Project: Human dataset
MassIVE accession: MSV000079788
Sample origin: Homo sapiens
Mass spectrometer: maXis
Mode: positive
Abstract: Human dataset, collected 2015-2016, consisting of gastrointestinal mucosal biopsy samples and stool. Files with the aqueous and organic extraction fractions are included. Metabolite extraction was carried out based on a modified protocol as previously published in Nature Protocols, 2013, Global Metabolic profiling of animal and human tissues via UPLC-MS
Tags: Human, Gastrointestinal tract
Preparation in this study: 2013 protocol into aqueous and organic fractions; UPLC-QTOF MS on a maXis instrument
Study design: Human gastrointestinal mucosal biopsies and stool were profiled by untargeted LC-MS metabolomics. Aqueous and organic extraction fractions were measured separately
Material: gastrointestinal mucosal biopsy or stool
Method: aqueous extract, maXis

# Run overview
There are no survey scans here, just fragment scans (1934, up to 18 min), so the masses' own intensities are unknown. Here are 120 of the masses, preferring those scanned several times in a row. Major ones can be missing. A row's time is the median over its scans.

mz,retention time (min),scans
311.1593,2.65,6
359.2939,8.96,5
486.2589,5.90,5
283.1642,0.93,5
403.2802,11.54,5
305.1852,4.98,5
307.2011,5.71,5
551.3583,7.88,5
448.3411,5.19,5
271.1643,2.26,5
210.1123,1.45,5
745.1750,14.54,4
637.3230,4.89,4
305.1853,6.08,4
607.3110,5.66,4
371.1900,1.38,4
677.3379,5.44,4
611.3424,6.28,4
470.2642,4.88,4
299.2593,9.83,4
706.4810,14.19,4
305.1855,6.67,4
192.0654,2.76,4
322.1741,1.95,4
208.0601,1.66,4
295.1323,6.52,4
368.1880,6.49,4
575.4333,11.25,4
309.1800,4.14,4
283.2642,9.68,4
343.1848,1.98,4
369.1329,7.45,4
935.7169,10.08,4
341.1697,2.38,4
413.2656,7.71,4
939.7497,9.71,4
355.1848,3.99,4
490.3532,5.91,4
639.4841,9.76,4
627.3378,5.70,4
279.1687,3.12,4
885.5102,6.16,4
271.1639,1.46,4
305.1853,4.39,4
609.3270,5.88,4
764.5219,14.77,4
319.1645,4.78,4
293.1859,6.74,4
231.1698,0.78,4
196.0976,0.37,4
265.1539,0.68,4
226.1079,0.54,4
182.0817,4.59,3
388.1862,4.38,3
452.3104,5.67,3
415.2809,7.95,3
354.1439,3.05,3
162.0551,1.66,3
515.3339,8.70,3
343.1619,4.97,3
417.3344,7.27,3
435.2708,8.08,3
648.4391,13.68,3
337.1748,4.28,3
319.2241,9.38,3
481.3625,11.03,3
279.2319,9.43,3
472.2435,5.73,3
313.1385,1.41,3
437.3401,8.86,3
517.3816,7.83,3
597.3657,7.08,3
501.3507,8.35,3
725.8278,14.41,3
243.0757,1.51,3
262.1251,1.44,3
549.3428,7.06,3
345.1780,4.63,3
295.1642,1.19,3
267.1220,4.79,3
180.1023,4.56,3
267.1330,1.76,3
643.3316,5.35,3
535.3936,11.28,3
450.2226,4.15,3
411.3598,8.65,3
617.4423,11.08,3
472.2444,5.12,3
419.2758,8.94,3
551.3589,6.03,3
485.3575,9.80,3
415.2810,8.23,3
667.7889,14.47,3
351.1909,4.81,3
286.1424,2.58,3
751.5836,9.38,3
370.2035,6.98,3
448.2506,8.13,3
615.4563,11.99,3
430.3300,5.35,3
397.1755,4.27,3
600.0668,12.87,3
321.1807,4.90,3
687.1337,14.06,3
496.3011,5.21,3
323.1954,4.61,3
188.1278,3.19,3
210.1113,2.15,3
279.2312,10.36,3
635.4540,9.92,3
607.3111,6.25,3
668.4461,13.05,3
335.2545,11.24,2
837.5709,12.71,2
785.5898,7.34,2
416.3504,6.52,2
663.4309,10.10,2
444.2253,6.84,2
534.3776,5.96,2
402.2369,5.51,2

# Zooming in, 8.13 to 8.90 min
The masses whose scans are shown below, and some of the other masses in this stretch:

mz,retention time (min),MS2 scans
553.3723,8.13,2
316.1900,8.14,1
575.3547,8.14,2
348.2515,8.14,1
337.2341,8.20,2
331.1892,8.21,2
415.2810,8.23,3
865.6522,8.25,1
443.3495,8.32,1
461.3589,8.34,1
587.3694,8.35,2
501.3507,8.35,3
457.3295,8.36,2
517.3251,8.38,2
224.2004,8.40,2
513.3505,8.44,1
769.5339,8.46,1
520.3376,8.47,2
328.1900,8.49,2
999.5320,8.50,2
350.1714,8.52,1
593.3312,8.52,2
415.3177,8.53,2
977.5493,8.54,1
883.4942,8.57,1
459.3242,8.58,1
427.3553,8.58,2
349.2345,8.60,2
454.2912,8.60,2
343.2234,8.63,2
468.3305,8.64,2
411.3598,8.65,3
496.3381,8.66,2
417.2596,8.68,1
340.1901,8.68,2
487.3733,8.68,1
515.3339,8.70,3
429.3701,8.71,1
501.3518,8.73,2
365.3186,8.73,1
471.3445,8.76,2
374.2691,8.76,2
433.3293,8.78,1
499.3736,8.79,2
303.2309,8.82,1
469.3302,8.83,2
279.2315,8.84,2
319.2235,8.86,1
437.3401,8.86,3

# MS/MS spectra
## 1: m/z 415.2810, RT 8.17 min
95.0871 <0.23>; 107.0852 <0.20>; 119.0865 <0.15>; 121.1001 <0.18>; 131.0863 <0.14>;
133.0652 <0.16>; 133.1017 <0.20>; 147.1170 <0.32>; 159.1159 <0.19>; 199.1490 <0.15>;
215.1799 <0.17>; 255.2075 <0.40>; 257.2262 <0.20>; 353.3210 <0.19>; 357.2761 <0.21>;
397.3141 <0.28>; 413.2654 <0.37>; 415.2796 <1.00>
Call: Ion C24H40NaO4+, likely [M+Na]+ of C24H40O4; structure open.
Ranked candidates for C24H40O4 [M+Na]+:
11beta,12beta-Dihydroxy-5beta-cholan-24-oic Acid, CC(CCC(=O)O)C1CCC2C3CCC4CCCCC4(C)C3C(O)C(O)C12C (0.05)
CC(CCC(=O)O)C1CCC2C3CCC4CC(O)CCC4(C)C3C(O)CC12C (0.05)
Avideoxycholic acid, CC(CCC(=O)O)C1C(O)CC2C3CCC4CC(O)CCC4(C)C3CCC21C (0.04)
CCCC(C(=O)O)C1CCC2C3C(O)CC4CC(O)CCC4(C)C3CCC12C (0.03)
not listed (0.83)

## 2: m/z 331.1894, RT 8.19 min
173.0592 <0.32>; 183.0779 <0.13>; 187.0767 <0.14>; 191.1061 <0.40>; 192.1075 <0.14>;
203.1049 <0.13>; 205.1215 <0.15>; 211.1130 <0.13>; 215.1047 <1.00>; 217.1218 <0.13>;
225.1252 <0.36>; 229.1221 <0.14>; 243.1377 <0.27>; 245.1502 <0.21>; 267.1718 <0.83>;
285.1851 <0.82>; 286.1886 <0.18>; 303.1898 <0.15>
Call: Precursor loses CH2O2 to 285.1851. The ion is C20H27O4+. A better scan would help confirm this.

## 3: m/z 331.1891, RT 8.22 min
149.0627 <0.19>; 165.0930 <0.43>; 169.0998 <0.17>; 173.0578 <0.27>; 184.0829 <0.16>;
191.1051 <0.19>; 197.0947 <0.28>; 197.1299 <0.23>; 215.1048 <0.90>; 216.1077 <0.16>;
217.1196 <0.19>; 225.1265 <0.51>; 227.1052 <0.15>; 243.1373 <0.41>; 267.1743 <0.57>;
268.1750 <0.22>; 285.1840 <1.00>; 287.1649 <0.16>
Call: Precursor loses CH2O2 to 285.1840, CH2O2 + H2O to 267.1743. [M+H]+ of C20H26O4; a weak lead is Carnosol, CC(C)c1cc2c(c(O)c1O)C13CCCC(C)(C)C1CC2OC3=O or something close to it.

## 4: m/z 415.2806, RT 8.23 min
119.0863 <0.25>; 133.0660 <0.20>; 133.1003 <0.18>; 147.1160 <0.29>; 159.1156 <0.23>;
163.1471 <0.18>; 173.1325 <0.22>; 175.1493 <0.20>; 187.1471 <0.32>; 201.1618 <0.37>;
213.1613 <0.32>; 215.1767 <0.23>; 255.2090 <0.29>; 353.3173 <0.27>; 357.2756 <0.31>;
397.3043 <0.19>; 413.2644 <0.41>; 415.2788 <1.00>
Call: The ion is C24H40NaO4+. Likely class: Steroids and steroid derivatives.

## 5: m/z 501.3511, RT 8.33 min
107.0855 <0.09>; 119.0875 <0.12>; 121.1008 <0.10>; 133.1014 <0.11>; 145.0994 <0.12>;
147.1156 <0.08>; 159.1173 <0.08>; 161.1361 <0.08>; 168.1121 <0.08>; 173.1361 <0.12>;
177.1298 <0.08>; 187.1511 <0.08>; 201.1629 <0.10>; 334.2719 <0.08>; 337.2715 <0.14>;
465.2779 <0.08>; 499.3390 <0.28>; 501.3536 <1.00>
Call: Low-mass fragments fit 159.1173 C12H15+, 133.1014 C10H13+, 121.1008 C9H13+, 107.0855 C8H11+.

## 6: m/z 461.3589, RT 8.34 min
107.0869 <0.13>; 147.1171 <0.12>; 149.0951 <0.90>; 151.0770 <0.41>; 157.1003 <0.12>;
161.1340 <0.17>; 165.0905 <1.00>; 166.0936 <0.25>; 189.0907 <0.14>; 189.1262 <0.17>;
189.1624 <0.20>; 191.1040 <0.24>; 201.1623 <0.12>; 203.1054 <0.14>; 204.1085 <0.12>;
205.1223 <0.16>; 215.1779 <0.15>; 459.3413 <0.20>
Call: Ion formula probably C29H49O4+. Another ion of the same compound would help confirm this.

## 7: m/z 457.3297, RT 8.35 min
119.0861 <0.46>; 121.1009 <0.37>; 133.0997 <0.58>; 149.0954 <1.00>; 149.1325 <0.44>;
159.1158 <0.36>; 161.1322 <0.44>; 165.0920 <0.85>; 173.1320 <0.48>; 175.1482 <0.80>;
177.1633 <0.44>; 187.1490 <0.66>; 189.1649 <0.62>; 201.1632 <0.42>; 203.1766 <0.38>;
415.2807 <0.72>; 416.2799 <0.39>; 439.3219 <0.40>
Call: The ion is C29H45O4+.

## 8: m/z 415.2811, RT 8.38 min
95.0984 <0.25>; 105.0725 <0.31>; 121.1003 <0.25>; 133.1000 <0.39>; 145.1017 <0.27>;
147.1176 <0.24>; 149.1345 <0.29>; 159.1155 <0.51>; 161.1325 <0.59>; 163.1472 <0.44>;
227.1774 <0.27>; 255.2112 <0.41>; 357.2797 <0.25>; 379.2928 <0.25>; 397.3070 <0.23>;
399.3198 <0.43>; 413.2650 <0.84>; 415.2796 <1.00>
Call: Low-mass fragments fit 161.1325 C12H17+, 147.1176 C11H15+, 145.1017 C11H13+. Ranked ion formulas (unconfirmed): C24H40NaO4+, score 0.19.

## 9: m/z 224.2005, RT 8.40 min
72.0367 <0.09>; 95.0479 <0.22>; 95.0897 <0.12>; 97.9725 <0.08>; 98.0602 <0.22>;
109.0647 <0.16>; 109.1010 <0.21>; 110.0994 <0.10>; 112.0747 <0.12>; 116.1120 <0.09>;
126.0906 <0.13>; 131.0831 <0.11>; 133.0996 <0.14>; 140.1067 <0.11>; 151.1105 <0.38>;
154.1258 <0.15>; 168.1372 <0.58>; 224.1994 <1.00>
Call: A weak lead: FA 10:2 amide of isobutylamine, C14H25NO, [M+H]+.

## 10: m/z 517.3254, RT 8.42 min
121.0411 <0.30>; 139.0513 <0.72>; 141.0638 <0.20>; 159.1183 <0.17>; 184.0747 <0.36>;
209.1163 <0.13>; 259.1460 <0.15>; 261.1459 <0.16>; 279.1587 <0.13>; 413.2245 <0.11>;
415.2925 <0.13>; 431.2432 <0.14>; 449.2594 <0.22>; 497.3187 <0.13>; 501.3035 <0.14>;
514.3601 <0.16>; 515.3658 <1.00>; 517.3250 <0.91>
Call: Precursor loses HF to 497.3187.

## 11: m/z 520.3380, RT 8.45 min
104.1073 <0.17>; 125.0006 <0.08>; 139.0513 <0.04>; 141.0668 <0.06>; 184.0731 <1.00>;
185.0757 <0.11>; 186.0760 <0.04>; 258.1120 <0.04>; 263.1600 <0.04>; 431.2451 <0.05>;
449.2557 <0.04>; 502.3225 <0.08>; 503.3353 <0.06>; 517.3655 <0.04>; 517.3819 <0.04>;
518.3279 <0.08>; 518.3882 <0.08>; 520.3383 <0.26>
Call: lysophosphatidylcholine; LPC 18:2; C26H50NO7P; [M+H]+.

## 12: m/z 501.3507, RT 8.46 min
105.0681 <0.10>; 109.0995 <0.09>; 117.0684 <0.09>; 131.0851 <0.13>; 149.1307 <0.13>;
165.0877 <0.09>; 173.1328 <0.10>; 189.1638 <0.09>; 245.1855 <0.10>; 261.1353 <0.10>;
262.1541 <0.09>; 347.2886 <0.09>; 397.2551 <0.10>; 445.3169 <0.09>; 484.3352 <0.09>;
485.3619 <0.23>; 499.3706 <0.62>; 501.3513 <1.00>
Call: Low-mass fragments fit 173.1328 C13H17+, 131.0851 C10H11+.

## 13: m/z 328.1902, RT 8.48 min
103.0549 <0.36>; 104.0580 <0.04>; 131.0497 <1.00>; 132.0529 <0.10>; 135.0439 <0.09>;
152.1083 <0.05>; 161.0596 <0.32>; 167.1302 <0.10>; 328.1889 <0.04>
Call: The ion is C20H26NO3+.

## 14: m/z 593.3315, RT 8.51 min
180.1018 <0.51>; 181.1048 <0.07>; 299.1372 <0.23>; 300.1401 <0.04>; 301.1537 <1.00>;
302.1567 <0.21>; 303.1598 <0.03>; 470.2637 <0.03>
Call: Ion C33H45N4O6+, likely [M+H]+ of C33H44N4O6; structure open. Likely class: Tetrapyrroles and derivatives.
Ranked candidates for C33H44N4O6 [M+H]+:
Urobilinogen, CCC1=C(C)C(Cc2[nH]c(Cc3[nH]c(CC4NC(=O)C(C)=C4CC)c(C)c3CCC(=O)O)c(CCC(=O)O)c2C)NC1=O (0.45)
not listed (0.55)

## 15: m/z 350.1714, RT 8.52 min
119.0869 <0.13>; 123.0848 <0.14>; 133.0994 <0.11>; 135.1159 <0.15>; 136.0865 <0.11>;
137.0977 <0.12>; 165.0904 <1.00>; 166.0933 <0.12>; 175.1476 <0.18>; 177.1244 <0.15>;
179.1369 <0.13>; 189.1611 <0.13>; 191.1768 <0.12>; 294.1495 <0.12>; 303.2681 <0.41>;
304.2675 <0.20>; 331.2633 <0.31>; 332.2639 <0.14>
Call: Ion formula probably C20H25NNaO3+. Another ion of the same compound would help confirm this.

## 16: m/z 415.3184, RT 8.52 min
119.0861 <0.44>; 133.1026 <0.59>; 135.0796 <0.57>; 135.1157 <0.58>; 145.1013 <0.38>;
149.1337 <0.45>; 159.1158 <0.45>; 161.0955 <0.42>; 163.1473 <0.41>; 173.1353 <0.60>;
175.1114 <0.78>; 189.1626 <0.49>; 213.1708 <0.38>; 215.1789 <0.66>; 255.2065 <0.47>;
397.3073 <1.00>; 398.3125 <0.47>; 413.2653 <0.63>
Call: The ion is C27H43O3+. Likely class: Steroids and steroid derivatives.

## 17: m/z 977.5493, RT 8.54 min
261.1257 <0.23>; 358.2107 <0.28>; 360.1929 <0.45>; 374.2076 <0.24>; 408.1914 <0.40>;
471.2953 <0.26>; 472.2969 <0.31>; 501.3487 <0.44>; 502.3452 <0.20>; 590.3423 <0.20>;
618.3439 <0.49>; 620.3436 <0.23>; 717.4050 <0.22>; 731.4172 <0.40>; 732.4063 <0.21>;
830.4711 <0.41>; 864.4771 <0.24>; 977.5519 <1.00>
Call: Ion C51H77N8O9S+, likely [M+H]+ of C51H76N8O9S; structure open.
Ranked candidates for C51H76N8O9S [M+H]+:
CCC(C)C1N=C(O)C(Cc2ccccc2)N=C(O)C(CC(C)C)N=C(O)C2CCCN2C(=O)C(Cc2ccccc2)N=C(O)C(C(C)C)N=C(O)C(CC(C)C)N=C(O)C(CC[S+](C)[O-])N=C1O (0.43)
Cyclolinopeptide E, CCC(C)C1NC(=O)C(Cc2ccccc2)NC(=O)C(C(C)CC)NC(=O)C2CCCN2C(=O)C(Cc2ccccc2)NC(=O)C(C(C)C)NC(=O)C(C(C)CC)NC(=O)C(CC[S+](C)[O-])NC1=O (0.18)
not listed (0.39)

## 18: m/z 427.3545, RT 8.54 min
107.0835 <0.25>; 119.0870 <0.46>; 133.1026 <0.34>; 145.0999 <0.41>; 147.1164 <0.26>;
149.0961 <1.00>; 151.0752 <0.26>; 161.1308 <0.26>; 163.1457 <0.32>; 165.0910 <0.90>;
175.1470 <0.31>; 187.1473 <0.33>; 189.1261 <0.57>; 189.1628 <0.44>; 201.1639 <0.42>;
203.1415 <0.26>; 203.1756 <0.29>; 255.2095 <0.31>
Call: Ion formula probably C29H47O2+.

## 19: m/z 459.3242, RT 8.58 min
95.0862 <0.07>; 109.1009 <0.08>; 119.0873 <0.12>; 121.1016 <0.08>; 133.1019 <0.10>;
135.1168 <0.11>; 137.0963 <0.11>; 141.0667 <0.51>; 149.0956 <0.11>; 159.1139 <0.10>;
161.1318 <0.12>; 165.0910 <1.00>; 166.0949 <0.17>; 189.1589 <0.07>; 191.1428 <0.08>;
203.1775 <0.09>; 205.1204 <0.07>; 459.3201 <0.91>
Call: Low-mass fragments fit 135.1168 C10H15+, 133.1019 C10H13+, 121.1016 C9H13+, 109.1009 C8H13+, 95.0862 C7H11+.

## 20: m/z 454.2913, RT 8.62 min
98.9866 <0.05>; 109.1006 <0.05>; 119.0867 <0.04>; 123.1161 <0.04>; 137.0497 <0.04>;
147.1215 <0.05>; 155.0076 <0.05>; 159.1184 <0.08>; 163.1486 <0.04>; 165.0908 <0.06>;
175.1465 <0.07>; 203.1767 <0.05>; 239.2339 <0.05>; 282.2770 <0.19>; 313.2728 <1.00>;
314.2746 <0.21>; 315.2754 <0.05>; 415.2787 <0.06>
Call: LPE 16:0, C21H44NO7P, [M+H]+; lysophosphatidylethanolamine by its class-specific fragments.

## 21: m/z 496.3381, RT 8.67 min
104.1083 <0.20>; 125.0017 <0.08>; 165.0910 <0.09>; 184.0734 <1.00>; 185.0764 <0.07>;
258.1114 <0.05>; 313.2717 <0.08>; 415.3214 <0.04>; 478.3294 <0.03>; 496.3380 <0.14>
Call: lysophosphatidylcholine; LPC 16:0; C24H50NO7P; [M+H]+.

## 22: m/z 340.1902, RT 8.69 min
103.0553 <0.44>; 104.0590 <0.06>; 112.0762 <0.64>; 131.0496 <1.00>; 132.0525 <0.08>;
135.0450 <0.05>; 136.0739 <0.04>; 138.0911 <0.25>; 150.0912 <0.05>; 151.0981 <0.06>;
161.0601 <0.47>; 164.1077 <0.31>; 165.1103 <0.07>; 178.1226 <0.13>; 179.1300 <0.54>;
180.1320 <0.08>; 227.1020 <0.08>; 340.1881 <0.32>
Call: The ion is C21H26NO3+.

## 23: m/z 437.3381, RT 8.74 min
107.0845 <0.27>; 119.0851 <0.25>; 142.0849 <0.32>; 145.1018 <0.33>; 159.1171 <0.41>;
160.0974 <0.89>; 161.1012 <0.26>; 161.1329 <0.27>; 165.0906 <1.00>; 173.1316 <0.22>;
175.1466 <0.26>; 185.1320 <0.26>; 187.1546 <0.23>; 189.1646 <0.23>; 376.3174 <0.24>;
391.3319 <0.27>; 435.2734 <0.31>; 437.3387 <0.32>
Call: Precursor loses CH2O2 to 391.3319. The ion is C30H45O2+. A better scan would help confirm this. Some main peaks are unassigned, so the spectrum may be mixed.

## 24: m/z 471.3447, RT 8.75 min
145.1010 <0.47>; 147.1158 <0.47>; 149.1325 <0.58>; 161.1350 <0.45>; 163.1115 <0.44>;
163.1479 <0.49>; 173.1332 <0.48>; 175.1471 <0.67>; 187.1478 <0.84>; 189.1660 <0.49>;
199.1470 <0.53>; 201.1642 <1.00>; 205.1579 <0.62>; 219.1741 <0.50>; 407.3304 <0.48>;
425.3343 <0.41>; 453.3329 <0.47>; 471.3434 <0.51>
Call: Ion C30H47O4+, likely [M+H]+ of C30H46O4; structure open. Likely class: Prenol lipids.

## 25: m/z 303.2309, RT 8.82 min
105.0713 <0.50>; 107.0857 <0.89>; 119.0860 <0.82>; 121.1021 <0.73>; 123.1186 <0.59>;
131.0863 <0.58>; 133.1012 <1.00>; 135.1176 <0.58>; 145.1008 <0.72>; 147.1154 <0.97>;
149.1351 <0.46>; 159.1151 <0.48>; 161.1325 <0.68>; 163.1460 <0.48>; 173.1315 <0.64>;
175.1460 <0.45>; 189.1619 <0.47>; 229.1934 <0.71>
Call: The ion is C20H31O2+.

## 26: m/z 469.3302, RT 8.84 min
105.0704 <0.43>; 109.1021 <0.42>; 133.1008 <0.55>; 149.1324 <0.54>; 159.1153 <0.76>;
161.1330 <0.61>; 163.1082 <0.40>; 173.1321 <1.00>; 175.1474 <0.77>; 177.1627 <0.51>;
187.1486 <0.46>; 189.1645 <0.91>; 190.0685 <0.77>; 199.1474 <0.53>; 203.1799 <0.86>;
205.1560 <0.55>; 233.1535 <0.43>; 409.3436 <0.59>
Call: The ion is C30H45O4+.

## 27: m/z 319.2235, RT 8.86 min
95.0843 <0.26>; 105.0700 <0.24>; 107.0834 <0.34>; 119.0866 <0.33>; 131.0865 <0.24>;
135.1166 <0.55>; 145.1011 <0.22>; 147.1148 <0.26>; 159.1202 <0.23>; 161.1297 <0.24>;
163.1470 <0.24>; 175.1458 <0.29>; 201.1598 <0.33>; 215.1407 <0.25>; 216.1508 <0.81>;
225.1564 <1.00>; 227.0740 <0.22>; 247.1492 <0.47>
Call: Low-mass fragments fit 135.1166 C10H15+, 131.0865 C10H11+, 119.0866 C9H11+, 105.0700 C8H9+.

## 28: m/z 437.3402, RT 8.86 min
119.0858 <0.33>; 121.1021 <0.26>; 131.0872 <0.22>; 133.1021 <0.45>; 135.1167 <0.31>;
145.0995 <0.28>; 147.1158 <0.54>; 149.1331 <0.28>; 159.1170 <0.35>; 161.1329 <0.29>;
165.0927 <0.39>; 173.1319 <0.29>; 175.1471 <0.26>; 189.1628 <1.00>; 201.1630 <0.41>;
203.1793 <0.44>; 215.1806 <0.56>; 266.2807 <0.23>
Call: The ion is C30H45O2+.

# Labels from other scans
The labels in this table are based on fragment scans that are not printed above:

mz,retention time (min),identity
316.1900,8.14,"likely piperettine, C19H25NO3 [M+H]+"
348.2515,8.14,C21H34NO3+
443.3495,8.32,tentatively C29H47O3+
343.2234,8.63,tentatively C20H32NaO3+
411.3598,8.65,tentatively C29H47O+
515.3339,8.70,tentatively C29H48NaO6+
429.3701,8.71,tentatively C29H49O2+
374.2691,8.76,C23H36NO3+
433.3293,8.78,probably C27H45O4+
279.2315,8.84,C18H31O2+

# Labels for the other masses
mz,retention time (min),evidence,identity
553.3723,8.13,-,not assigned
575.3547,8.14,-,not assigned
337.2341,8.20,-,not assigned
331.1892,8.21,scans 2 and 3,"tentatively Carnosol or an isomer, C20H26O4 [M+H]+"
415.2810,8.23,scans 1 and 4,probably C24H40O4 [M+Na]+
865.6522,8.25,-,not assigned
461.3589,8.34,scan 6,tentatively C29H49O4+
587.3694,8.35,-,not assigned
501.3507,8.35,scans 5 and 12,not assigned
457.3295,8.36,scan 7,C29H45O4+
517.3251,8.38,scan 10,not assigned
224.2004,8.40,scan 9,"tentatively FA 10:2 amide of isobutylamine, C14H25NO [M+H]+"
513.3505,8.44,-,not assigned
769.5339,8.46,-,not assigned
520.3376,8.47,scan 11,"LPC 18:2, C26H50NO7P [M+H]+"
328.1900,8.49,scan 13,C20H26NO3+
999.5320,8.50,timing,probably [M+Na]+ of the molecule that gives 977.5493 (C51H76N8O9S)
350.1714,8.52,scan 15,tentatively C20H25NNaO3+
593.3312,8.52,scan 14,probably C33H44N4O6 [M+H]+
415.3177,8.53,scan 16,C27H43O3+
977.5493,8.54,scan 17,probably C51H76N8O9S [M+H]+
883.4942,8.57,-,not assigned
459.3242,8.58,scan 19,not assigned
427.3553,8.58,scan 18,tentatively C29H47O2+
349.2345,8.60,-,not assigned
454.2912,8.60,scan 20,"LPE 16:0, C21H44NO7P [M+H]+"
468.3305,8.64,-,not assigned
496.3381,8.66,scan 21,"LPC 16:0, C24H50NO7P [M+H]+"
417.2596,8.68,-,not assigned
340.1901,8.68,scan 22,C21H26NO3+
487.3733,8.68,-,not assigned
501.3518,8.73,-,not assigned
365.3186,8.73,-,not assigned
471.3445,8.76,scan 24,probably C30H46O4 [M+H]+
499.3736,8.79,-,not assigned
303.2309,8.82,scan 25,probably C20H31O2+
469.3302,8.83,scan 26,C30H45O4+
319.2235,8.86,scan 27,not assigned
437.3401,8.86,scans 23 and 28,probably C30H45O2+ (the spectrum may be mixed)

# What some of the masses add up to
- At 8.54 min, 2 masses probably come from one molecule, C51H76N8O9S: 977.5493 [M+H]+ and 999.5320 [M+Na]+.